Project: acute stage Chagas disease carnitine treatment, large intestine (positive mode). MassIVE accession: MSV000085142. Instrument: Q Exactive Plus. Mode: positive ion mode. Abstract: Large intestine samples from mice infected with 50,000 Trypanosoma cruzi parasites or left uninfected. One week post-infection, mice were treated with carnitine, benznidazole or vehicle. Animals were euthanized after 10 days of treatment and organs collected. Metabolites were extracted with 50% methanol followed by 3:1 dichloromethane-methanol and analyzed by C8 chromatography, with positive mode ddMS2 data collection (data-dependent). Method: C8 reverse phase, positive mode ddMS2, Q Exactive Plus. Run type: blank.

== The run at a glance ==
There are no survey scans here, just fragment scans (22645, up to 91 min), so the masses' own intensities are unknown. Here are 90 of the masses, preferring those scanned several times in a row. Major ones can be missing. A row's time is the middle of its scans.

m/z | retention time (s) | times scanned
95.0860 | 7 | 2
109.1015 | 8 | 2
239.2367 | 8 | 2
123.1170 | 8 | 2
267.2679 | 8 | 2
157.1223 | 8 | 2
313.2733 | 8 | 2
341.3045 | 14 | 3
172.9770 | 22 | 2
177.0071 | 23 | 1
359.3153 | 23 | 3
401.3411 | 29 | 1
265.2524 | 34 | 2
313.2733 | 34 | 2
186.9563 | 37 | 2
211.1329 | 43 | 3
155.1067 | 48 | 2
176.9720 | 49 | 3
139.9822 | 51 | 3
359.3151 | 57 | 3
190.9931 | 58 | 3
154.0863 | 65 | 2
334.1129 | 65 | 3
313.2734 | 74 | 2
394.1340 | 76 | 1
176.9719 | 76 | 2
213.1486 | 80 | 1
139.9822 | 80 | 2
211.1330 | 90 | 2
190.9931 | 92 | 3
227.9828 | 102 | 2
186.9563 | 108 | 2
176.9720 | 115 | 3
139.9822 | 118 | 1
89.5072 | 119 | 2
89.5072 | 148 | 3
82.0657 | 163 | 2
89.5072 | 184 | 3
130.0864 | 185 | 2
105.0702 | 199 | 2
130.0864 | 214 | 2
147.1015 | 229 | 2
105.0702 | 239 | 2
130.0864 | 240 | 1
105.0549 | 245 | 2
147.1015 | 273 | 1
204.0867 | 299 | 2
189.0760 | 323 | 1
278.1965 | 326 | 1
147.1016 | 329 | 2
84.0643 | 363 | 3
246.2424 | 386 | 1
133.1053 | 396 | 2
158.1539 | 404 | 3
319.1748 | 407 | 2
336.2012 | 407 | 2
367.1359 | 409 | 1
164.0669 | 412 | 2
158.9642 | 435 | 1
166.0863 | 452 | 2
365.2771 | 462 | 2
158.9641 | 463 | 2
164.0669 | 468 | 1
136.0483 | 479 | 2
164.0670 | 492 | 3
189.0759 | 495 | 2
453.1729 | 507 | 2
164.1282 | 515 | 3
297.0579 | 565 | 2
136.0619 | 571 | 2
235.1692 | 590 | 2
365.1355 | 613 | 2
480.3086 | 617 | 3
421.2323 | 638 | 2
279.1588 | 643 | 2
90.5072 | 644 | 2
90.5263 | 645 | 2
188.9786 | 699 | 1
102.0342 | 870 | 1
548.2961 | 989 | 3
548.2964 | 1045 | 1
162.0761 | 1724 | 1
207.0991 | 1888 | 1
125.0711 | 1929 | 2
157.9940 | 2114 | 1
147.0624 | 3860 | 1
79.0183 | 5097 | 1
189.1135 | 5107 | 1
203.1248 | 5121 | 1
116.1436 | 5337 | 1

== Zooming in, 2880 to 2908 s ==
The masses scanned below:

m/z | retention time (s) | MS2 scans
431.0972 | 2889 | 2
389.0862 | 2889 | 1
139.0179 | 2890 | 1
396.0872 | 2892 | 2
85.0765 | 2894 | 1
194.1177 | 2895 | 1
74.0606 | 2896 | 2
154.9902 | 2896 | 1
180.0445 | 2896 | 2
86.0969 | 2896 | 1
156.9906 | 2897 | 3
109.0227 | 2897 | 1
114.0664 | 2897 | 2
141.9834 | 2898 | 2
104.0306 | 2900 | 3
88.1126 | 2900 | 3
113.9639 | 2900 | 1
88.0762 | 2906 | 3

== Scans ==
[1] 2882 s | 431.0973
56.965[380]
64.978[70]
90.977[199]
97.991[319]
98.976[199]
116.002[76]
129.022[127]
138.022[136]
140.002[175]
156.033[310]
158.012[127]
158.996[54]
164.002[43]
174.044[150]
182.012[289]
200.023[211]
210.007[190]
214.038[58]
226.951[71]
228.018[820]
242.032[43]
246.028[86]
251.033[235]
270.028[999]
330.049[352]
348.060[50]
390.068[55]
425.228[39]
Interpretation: Likely calcium adduct ion: CaC15H23N2O10+. (p = 0.52)

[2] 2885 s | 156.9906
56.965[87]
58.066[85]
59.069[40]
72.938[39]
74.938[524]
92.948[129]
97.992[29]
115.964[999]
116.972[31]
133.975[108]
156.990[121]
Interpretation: Likely inorganic or metal-containing ion. (p = 0.80)

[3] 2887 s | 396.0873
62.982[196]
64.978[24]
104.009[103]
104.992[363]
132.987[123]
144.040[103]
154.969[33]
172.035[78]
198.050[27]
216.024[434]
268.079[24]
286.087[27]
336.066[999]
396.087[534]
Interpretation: Mass differences fit C2H4O2 to 336.066, C6H12O6 to 216.024. Candidate ion formulas, none certain: C14H23NO8PS+ 0.08.

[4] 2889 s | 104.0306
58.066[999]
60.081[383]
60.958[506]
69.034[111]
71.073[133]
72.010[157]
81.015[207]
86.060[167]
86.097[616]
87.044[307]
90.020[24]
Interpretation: No confident match or formula.

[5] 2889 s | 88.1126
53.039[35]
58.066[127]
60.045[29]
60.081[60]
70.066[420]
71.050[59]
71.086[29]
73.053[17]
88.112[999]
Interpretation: Likely formula C5H13N ([M+H]+, ion C5H14N+).

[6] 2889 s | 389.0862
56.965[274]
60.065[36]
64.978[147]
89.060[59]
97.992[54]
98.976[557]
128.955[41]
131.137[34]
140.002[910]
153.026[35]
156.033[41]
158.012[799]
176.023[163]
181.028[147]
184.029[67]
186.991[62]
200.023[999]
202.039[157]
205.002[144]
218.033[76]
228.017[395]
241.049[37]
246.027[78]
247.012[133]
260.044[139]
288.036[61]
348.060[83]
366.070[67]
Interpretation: Likely calcium adduct ion: CaC13H21N2O9+. (p = 0.54)

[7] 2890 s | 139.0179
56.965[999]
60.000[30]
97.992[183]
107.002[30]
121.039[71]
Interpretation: Likely calcium adduct ion: CaC4H7N2O+. This scan alone may not settle the call. (p = 0.90)

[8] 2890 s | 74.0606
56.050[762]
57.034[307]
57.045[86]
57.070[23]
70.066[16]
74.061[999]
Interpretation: Best ion formula, uncertain: C3H8NO+. (p = 0.89).
Ranked candidates for C3H7NO [M+H]+:
- 2-aminoprop-2-en-1-ol, C=C(N)CO, p=15%
- N-Methylacetamide, CNC(C)=O, p=11%
- Propanamide, CCC(N)=O, p=9%
- 3-aminoprop-2-en-1-ol, NC=CCO, p=8%
- Aminoacetone, CC(=O)CN, p=7%
- other, p=50%
Fragment ions:
- 56.050 C3H6N+ loss of H2O
- 57.034 C3H5O+ loss of NH3
- 74.061 precursor

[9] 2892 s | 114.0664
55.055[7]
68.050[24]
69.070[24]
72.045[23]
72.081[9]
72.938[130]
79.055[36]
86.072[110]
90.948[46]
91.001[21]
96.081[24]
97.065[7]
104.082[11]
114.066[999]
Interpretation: Composition C4H8N3O+; not identified further.

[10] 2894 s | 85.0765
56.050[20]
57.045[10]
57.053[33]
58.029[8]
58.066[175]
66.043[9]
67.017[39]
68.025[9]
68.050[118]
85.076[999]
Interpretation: Mass differences fit NH3 to 68.050, HCN to 58.066. By mass alone: 57.045 C2H5N2+.

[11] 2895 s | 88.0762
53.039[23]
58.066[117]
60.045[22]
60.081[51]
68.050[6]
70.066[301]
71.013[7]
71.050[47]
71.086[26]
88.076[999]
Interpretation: Likely formula C4H9NO ([M+H]+, ion C4H10NO+). (p = 0.82).
Ranked candidates for C4H9NO [M+H]+:
- 2-methylazetidin-2-ol, CC1(O)CCN1, p=7%
- 3-aminobut-3-en-2-ol, C=C(N)C(C)O, p=5%
- 1-imino-2-methylpropan-2-ol, CC(C)(O)C=N, p=3%
- other, p=85%
Fragment ions:
- 53.039 C4H5+ loss of H2O + NH3
- 58.066 C3H8N+ loss of CH2O
- 60.045 C2H6NO+ loss of C2H4
- 60.081 C3H10N+ loss of CO
- 70.066 C4H8N+ loss of H2O
- 71.050 C4H7O+ loss of NH3
- 88.076 precursor

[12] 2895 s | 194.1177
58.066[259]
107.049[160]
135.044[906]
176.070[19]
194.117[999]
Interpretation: [M]+ of C11H16NO2; best candidate, uncertain: (4-carboxyphenyl)methyl-trimethylazanium, C[N+](C)(C)Cc1ccc(C(=O)O)cc1. (p = 0.58).
Ranked candidates for C11H16NO2 [M]+:
- (4-carboxyphenyl)methyl-trimethylazanium, C[N+](C)(C)Cc1ccc(C(=O)O)cc1, p=58%
- (3-carboxyphenyl)methyl-trimethylazanium, C[N+](C)(C)Cc1cccc(C(=O)O)c1, p=6%
- other, p=36%
Fragment ions:
- 58.066 C3H8N+
- 107.049 C7H7O+ loss of C4H9NO
- 135.044 C8H7O2+ loss of C3H9N
- 194.117 precursor

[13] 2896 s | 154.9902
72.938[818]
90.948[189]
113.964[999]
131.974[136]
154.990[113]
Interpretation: Likely inorganic or metal-containing ion. (p = 0.80)

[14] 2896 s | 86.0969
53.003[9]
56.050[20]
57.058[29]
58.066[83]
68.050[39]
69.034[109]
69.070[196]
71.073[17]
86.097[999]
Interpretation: Mass differences fit NH3 to 69.070, C2H4 to 58.066.

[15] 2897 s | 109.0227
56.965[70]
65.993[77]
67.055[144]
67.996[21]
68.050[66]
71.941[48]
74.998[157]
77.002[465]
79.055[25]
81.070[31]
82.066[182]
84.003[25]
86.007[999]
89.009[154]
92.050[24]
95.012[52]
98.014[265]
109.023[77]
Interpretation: No confident match or formula.

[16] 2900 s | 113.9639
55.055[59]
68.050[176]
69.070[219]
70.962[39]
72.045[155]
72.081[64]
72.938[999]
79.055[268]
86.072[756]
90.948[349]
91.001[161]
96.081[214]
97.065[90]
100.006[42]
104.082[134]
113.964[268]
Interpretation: Likely iron adduct ion: FeC2H4NO+. (p = 0.97)

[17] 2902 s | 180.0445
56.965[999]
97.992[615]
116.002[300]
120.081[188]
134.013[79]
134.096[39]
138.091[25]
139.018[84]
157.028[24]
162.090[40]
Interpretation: Likely calcium adduct ion: CaC6H10N3O+. (p = 0.77)

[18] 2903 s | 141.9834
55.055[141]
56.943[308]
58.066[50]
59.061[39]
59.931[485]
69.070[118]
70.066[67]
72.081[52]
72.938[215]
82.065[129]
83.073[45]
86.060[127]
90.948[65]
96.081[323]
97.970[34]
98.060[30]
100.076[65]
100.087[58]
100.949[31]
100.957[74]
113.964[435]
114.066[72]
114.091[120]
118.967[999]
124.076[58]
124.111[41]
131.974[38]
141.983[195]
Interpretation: Unassigned.

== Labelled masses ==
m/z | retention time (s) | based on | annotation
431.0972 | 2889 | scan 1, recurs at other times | probably a calcium adduct ion (perhaps background, or a peak's tail)
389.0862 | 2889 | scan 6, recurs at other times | probably a calcium adduct ion (perhaps background, or a peak's tail)
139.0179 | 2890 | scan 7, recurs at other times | probably a calcium adduct ion (perhaps background, or a peak's tail)
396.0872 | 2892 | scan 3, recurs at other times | no label (perhaps background, or a peak's tail)
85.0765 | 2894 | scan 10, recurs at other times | no label (perhaps background, or a peak's tail)
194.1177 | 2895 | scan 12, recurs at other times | tentatively (4-carboxyphenyl)methyl-trimethylazanium, C11H16NO2 [M]+, usually a lab contaminant (perhaps background, or a peak's tail)
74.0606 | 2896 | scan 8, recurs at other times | tentatively C3H8NO+ (perhaps background, or a peak's tail)
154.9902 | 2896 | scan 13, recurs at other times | probably an inorganic or metal-containing ion (perhaps background, or a peak's tail)
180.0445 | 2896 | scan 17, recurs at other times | probably a calcium adduct ion (perhaps background, or a peak's tail)
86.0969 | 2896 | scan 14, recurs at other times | no label (perhaps background, or a peak's tail)
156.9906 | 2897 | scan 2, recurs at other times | probably an inorganic or metal-containing ion (perhaps background, or a peak's tail)
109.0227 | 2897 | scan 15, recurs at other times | no label (perhaps background, or a peak's tail)
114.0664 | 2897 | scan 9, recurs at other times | probably C4H8N3O+ (perhaps background, or a peak's tail)
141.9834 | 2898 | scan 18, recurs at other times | no label (perhaps background, or a peak's tail)
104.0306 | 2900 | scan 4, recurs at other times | no label (perhaps background, or a peak's tail)
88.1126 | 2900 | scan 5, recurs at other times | probably C5H13N [M+H]+ (perhaps background, or a peak's tail)
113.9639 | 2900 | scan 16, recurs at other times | probably an iron adduct ion (perhaps background, or a peak's tail)
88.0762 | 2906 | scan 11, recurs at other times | probably C4H9NO [M+H]+ (perhaps background, or a peak's tail)